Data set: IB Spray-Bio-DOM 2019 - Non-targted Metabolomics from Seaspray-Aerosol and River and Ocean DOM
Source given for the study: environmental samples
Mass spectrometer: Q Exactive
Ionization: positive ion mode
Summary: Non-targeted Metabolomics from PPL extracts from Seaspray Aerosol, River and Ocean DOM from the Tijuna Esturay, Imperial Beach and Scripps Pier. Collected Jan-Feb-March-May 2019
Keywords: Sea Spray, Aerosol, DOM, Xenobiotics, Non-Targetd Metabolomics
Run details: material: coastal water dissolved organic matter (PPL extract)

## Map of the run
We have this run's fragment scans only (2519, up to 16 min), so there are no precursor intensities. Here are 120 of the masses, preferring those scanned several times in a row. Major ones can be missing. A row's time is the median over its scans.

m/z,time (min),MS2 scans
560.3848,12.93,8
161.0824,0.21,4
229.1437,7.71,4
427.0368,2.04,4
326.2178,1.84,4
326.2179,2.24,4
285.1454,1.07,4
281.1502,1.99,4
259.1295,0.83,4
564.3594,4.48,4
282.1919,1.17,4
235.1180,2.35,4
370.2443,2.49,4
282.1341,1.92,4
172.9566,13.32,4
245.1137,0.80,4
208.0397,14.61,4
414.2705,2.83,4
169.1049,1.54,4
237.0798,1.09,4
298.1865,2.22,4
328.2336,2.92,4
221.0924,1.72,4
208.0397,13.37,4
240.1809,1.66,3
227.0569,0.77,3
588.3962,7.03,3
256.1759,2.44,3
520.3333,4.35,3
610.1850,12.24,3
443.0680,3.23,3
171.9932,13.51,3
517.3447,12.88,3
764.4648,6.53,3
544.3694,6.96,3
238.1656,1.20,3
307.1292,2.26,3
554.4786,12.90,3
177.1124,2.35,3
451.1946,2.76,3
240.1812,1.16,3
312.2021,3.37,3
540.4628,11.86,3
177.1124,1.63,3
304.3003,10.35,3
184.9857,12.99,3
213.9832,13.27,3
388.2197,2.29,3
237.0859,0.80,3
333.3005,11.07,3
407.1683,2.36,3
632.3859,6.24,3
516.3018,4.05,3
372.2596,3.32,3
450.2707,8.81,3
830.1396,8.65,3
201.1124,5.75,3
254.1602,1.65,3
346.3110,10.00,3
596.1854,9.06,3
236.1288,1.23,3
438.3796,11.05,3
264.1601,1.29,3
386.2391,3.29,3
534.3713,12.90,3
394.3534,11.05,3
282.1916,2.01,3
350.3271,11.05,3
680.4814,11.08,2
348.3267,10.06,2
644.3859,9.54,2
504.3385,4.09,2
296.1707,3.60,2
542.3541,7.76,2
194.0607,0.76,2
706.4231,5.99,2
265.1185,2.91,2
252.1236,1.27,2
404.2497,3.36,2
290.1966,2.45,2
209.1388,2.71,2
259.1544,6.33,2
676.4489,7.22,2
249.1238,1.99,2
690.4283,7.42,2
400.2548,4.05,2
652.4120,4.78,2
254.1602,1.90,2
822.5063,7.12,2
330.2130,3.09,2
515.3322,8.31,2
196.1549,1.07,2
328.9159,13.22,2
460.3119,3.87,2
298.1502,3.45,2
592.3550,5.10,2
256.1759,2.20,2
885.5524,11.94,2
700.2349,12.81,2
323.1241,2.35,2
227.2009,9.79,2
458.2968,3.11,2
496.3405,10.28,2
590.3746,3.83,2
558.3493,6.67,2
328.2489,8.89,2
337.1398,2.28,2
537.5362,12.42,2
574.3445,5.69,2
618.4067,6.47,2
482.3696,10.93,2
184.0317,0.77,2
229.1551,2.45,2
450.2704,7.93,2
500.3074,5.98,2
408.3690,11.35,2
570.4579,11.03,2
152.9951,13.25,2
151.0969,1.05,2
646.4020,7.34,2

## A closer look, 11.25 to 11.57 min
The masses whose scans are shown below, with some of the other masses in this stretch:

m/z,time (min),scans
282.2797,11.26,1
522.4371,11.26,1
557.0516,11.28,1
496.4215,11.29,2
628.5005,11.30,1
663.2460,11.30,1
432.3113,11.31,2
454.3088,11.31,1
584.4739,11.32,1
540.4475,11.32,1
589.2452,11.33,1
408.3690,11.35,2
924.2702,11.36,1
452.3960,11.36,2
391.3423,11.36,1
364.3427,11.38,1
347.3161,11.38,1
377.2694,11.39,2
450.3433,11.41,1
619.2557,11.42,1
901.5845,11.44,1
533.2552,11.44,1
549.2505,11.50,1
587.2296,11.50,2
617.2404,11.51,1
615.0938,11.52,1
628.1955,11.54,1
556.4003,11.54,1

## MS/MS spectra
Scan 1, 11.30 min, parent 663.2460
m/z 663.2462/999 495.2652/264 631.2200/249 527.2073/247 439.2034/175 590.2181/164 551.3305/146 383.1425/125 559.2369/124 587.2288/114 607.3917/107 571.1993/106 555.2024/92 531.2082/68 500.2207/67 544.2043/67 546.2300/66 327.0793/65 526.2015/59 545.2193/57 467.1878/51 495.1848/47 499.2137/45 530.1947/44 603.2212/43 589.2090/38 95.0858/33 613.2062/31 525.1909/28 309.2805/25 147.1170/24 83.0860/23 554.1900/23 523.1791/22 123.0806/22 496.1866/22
Best ion formula, uncertain: C37H35N4O8+. Confidence 0.67. Class: Tetrapyrroles and derivatives.
Annotated peaks:
- m/z 83.0860 C6H11+
- m/z 95.0858 C7H11+
- m/z 123.0806 C8H11O+
- m/z 147.1170 C11H15+
- m/z 439.2034 C28H27N2O3+
- m/z 467.1878 C31H23N4O+ loss of C6H12O7
- m/z 495.1848 C34H25NO3+•
- m/z 525.1909 C32H29O7+ loss of C5H6N4O
- m/z 526.2015 C35H28NO4+ loss of C2H7N3O4
- m/z 546.2300 C35H32NO5+ loss of C2H3N3O3
- m/z 559.2369 C36H33NO5+•
- m/z 571.1993 C34H27N4O5+ loss of C3H8O3
- m/z 587.2288 C35H31N4O5+ loss of C2H4O3
- m/z 589.2090 C34H29N4O6+ loss of C3H6O2
- m/z 590.2181 C36H32NO7+ loss of CH3N3O
- m/z 631.2200 C36H31N4O7+ loss of CH4O
- m/z 663.2462 precursor
Ranked candidates for C37H34N4O8 [M+H]+:
- 0.18 C=CC1=C(C)c2cc3[nH]c(cc4[nH]c(cc5nc(cc1n2)C1(C)C5=CC=C(C(=O)OC)C1C(=O)OC)c(C)c4C(=O)O)c(C(=O)OC)c3C
- 0.82 something else

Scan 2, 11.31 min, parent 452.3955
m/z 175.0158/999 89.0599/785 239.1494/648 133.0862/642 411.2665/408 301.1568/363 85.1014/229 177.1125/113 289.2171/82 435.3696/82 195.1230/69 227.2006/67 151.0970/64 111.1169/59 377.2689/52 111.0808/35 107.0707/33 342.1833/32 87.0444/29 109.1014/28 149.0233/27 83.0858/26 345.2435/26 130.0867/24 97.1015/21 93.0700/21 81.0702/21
C24H54NO6+; most likely C24H50O6 as [M+NH4]+. No structure assigned. Confidence 0.74.
Annotated peaks:
- m/z 85.1014 C6H13+
- m/z 111.1169 C8H15+
- m/z 151.0970 C6H15O4+
- m/z 195.1230 C8H19O5+
- m/z 227.2006 C14H27O2+
- m/z 239.1494 C10H23O6+
- m/z 435.3696 C24H51O6+ loss of NH3
Ranked candidates for C24H50O6 [M+NH4]+:
- 0.45 CCCCCCCCCCCCCCOCCOCCOCCOCCOCCO
- 0.08 CCCCCCCCOCCOCCOCCOCCOCCOCCCCCC
- 0.47 something else

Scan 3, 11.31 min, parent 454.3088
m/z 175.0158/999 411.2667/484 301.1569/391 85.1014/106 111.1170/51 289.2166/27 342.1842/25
Formula candidates: C25H45NO4P+ 0.28. Low-mass fragments fit 111.1170 C8H15+, 85.1014 C6H13+.

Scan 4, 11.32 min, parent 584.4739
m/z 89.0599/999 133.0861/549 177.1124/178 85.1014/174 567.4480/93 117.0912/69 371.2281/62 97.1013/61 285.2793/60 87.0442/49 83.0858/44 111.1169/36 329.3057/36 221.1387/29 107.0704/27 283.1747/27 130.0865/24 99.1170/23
Tentatively CCCCCCCCCCCCCCOCCOCCOCCOCCOCCOCCOCCOCCO or a related isomer (C30H62O9, [M+NH4]+). Confidence 0.53. Class: Organooxygen compounds.
Annotated peaks:
- m/z 83.0858 C6H11+
- m/z 85.1014 C6H13+
- m/z 87.0442 C4H7O2+
- m/z 89.0599 C4H9O2+
- m/z 97.1013 C7H13+
- m/z 117.0912 C6H13O2+
- m/z 285.2793 C18H37O2+
- m/z 371.2281 C16H35O9+
- m/z 567.4480 C30H63O9+ loss of NH3
Ranked candidates for C30H62O9 [M+NH4]+:
- 0.45 CCCCCCCCCCCCCCOCCOCCOCCOCCOCCOCCOCCOCCO
- 0.55 something else

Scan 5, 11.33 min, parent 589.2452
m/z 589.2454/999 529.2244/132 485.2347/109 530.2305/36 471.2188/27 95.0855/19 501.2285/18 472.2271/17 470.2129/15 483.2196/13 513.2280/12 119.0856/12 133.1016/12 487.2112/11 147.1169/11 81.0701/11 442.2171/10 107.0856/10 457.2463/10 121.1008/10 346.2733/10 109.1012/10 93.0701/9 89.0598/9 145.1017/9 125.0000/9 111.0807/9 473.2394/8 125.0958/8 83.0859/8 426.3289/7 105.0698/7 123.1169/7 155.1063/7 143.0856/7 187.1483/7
Best ion formula, uncertain: C35H33N4O5+. Confidence 0.54.
Annotated peaks:
- m/z 81.0701 C6H9+
- m/z 83.0859 C6H11+
- m/z 93.0701 C7H9+
- m/z 95.0855 C7H11+
- m/z 105.0698 C8H9+
- m/z 107.0856 C8H11+
- m/z 109.1012 C8H13+
- m/z 111.0807 C7H11O+
- m/z 119.0856 C9H11+
- m/z 121.1008 C9H13+
- m/z 123.1169 C9H15+
- m/z 125.0958 C8H13O+
- m/z 143.0856 C11H11+
- m/z 145.1017 C11H13+
- m/z 147.1169 C11H15+
- m/z 155.1063 C9H15O2+
- m/z 187.1483 C14H19+
- m/z 442.2171 C32H28NO+ loss of C3H5N3O4
- m/z 470.2129 C33H28NO2+ loss of C2H5N3O3
- m/z 472.2271 C33H30NO2+ loss of C2H3N3O3
- m/z 483.2196 C32H27N4O+ loss of C3H6O4
- m/z 485.2347 C32H29N4O+ loss of C3H4O4
- m/z 501.2285 C32H29N4O2+ loss of C3H4O3
- m/z 513.2280 C33H29N4O2+ loss of C2H4O3
- m/z 529.2244 C33H29N4O3+ loss of C2H4O2
- m/z 589.2454 precursor
Ranked candidates for C35H32N4O5 [M+H]+:
- 0.26 C=CC1=C(C)c2cc3[nH]c(c(C=CC(=O)O)c3C)c3c4nc(cc5[nH]c(cc1n2)c(C)c5CC)C(C)=C4C(=O)C3C(=O)OC
- 0.74 something else

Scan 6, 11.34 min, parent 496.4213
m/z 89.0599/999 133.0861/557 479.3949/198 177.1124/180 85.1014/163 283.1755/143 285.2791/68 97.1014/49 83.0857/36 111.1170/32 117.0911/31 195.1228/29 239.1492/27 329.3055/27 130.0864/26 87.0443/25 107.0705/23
Tentatively 3,6,9,12,15,18-Hexaoxadotriacontan-1-ol, CCCCCCCCCCCCCCOCCOCCOCCOCCOCCOCCO or a related isomer (C26H54O7, [M+NH4]+). Confidence 0.52. Class: Organooxygen compounds.
Annotated peaks:
- m/z 85.1014 C6H13+
- m/z 97.1014 C7H13+
- m/z 283.1755 C12H27O7+
- m/z 479.3949 C26H55O7+ loss of NH3
Ranked candidates for C26H54O7 [M+NH4]+:
- 0.46 3,6,9,12,15,18-Hexaoxadotriacontan-1-ol, CCCCCCCCCCCCCCOCCOCCOCCOCCOCCOCCO
- 0.54 something else

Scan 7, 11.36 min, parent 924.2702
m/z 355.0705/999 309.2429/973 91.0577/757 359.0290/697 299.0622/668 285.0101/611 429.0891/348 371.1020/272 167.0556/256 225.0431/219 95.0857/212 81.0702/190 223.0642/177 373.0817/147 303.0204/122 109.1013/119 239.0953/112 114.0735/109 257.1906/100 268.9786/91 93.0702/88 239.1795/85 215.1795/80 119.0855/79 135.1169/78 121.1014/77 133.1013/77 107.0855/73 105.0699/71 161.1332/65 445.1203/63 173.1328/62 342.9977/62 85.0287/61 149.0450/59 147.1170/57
Likely siloxane background ion. Confidence 0.95.

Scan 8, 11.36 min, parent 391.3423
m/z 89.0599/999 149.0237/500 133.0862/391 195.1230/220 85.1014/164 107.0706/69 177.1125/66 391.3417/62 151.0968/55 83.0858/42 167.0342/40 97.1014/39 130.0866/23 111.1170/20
[M+H]+ of C22H46O5; probably 2-[2-[2-(2-tetradecoxyethoxy)ethoxy]ethoxy]ethanol, CCCCCCCCCCCCCCOCCOCCOCCOCCO or a near isomer. Confidence 0.71. Class: Organooxygen compounds.
Annotated peaks:
- m/z 83.0858 C6H11+
- m/z 85.1014 C6H13+
- m/z 107.0706 C4H11O3+
- m/z 151.0968 C6H15O4+
- m/z 195.1230 C8H19O5+ loss of C14H28
- m/z 391.3417 precursor

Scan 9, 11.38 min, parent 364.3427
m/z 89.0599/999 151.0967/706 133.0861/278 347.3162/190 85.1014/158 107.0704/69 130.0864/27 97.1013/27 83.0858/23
Tentatively 2-[2-(2-tetradecoxyethoxy)ethoxy]ethanol, CCCCCCCCCCCCCCOCCOCCOCCO or a related isomer (C20H42O4, [M+NH4]+). Confidence 0.53. Class: Organooxygen compounds.
Annotated peaks:
- m/z 85.1014 C6H13+
- m/z 107.0704 C4H11O3+
- m/z 151.0967 C6H15O4+
- m/z 347.3162 C20H43O4+ loss of NH3
Ranked candidates for C20H42O4 [M+NH4]+:
- 0.45 2-[2-(2-tetradecoxyethoxy)ethoxy]ethanol, CCCCCCCCCCCCCCOCCOCCOCCO
- 0.55 something else

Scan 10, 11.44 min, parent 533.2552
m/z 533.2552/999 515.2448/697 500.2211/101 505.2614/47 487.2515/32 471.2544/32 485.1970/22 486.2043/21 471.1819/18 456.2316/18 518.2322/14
C33H33N4O3+; most likely C33H32N4O3 as [M+H]+. No structure assigned. Confidence 0.81. Class: Tetrapyrroles and derivatives.
Annotated peaks:
- m/z 471.2544 C32H31N4+ loss of CH2O3
- m/z 487.2515 C32H31N4O+ loss of CH2O2
- m/z 500.2211 C32H28N4O2+•
- m/z 505.2614 C32H33N4O2+ loss of CO
- m/z 515.2448 C33H31N4O2+ loss of H2O
- m/z 533.2552 precursor

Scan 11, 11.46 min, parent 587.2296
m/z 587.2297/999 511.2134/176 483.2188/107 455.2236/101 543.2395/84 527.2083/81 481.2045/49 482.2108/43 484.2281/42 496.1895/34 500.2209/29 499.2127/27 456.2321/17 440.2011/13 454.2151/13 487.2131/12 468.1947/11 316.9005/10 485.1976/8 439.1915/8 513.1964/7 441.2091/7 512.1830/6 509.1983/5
C35H31N4O5+; most likely C35H30N4O5 as [M+H]+. No structure assigned. Confidence 0.74. Class: Tetrapyrroles and derivatives.
Annotated peaks:
- m/z 440.2011 C32H26NO+ loss of C3H5N3O4
- m/z 456.2321 C33H30NO+ loss of C2HN3O4
- m/z 484.2281 C34H30NO2+ loss of CHN3O3
- m/z 485.1976 C31H25N4O2+ loss of C4H6O3
- m/z 487.2131 C31H27N4O2+ loss of C4H4O3
- m/z 496.1895 C32H24N4O2+•
- m/z 499.2127 C32H27N4O2+ loss of C3H4O3
- m/z 500.2209 C32H28N4O2+•
- m/z 511.2134 C33H27N4O2+ loss of C2H4O3
- m/z 527.2083 C33H27N4O3+ loss of C2H4O2
- m/z 543.2395 C34H31N4O3+ loss of CO2
- m/z 587.2297 precursor
Ranked candidates for C35H30N4O5 [M+H]+:
- 0.44 C=CC1=C(C)c2cc3[nH]c(c(C=CC(=O)O)c3C)c3c4nc(cc5[nH]c(cc1n2)c(C)c5C=C)C(C)=C4C(=O)C3C(=O)OC
- 0.56 something else

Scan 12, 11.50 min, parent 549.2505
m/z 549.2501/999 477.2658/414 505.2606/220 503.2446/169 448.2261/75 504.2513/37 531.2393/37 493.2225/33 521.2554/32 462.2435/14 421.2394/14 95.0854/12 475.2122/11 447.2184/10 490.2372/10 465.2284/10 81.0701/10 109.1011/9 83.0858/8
Tentatively C=Cc1c(C)c2cc3nc4c5c6nc(cc7[nH]c(cc1[nH]2)c(C)c7CC)C(C)=C6C(=O)OC5(O)C(=O)CCC4C3C or a related isomer (C33H32N4O4, [M+H]+). Confidence 0.51. Class: Tetrapyrroles and derivatives.
Annotated peaks:
- m/z 448.2261 C29H28N4O+•
- m/z 477.2658 C31H33N4O+ loss of C2O3
- m/z 503.2446 C32H31N4O2+ loss of CH2O2
- m/z 505.2606 C32H33N4O2+ loss of CO2
- m/z 521.2554 C32H33N4O3+ loss of CO
- m/z 531.2393 C33H31N4O3+ loss of H2O
- m/z 549.2501 precursor
Ranked candidates for C33H32N4O4 [M+H]+:
- 0.35 C=Cc1c(C)c2cc3nc4c5c6nc(cc7[nH]c(cc1[nH]2)c(C)c7CC)C(C)=C6C(=O)OC5(O)C(=O)CCC4C3C
- 0.04 C=CC1=C(C)c2cc3[nH]c(c4c5[nH]c(cc6nc(cc1n2)C(C)=C6CC)c(C)c5C(=O)OC4=O)C(CCC=O)C3C (in silico)
- 0.61 something else

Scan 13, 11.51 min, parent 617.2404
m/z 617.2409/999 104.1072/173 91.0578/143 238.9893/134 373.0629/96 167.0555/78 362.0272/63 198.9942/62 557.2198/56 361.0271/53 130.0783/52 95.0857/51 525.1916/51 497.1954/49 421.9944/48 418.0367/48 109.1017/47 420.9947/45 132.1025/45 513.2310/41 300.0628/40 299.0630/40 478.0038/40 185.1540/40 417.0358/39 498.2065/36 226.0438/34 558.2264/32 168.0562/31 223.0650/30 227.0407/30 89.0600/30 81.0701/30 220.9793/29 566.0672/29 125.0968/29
Mass differences fit C2H4O2 to 557.2198. Low-mass fragments fit 132.1025 C6H14NO2+, 109.1017 C8H13+, 104.1072 C5H14NO+, 95.0857 C7H11+, 89.0600 C4H9O2+, 81.0701 C6H9+. Commonly read as 104.1072 (choline), 89.0600 (polyethylene glycol unit), though other structures fit.

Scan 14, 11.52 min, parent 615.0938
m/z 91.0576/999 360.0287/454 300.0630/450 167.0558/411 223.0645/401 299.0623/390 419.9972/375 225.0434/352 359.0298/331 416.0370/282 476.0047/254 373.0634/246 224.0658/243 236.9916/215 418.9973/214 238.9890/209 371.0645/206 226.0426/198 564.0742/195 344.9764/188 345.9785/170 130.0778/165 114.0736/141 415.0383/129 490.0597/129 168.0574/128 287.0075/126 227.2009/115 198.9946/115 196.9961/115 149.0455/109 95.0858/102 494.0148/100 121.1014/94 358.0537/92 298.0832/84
Low-mass fragments fit 121.1014 C9H13+, 95.0858 C7H11+.

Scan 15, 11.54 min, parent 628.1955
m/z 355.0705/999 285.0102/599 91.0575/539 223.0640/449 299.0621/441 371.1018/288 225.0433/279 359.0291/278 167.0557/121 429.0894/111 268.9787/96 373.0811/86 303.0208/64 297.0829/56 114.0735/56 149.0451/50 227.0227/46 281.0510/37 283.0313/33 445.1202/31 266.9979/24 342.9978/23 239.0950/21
Likely siloxane background ion. Confidence 0.95.

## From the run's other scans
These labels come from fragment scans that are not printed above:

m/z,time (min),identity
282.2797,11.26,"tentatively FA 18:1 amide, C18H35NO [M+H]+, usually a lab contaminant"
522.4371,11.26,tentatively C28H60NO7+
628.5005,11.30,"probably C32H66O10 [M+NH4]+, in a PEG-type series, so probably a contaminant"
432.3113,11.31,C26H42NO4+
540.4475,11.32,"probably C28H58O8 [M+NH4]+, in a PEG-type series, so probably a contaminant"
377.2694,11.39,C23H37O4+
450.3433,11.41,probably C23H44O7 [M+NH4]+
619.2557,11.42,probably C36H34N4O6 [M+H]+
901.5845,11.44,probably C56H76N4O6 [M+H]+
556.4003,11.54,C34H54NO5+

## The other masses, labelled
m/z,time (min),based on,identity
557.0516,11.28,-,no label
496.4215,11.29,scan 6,"tentatively 3,6,9,12,15,18-Hexaoxadotriacontan-1-ol or an isomer, C26H54O7 [M+NH4]+, usually a lab contaminant"
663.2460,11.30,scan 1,tentatively C37H35N4O8+
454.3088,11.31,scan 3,no label
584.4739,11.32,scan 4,"tentatively CCCCCCCCCCCCCCOCCOCCOCCOCCOCCOCCOCCOCCO or an isomer, C30H62O9 [M+NH4]+, usually a lab contaminant"
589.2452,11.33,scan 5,tentatively C35H33N4O5+
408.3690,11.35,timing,"probably [M+NH4]+ of the molecule that gives 391.3423 (C22H46O5), usually a lab contaminant"
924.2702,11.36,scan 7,probably a siloxane background ion
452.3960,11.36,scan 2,"probably C24H50O6 [M+NH4]+, in a PEG-type series, so probably a contaminant"
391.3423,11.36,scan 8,"likely 2-[2-[2-(2-tetradecoxyethoxy)ethoxy]ethoxy]ethanol or an isomer, C22H46O5 [M+H]+, usually a lab contaminant"
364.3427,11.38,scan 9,"tentatively 2-[2-(2-tetradecoxyethoxy)ethoxy]ethanol or an isomer, C20H42O4 [M+NH4]+, usually a lab contaminant"
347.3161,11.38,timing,"probably [M+H]+ of the molecule that gives 364.3427 (tentatively 2-[2-(2-tetradecoxyethoxy)ethoxy]ethanol or an isomer), usually a lab contaminant"
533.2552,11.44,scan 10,probably C33H32N4O3 [M+H]+
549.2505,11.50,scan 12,"tentatively C=Cc1c(C)c2cc3nc4c5c6nc(cc7[nH]c(cc1[nH]2)c(C)c7CC)C(C)=C6C(=O)OC5(O)C(=O)CCC4C3C or an isomer, C33H32N4O4 [M+H]+"
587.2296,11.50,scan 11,probably C35H30N4O5 [M+H]+
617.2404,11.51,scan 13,no label
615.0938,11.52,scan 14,no label
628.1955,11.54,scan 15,probably a siloxane background ion

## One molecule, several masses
- At 11.36 min, 2 masses probably come from one molecule, likely 2-[2-[2-(2-tetradecoxyethoxy)ethoxy]ethoxy]ethanol or an isomer (C22H46O5), usually a lab contaminant: 391.3423 [M+H]+ and 408.3690 [M+NH4]+.
- At 11.38 min, 2 masses probably come from one molecule, tentatively 2-[2-(2-tetradecoxyethoxy)ethoxy]ethanol or an isomer (C20H42O4), usually a lab contaminant: 364.3427 [M+NH4]+ and 347.3161 [M+H]+.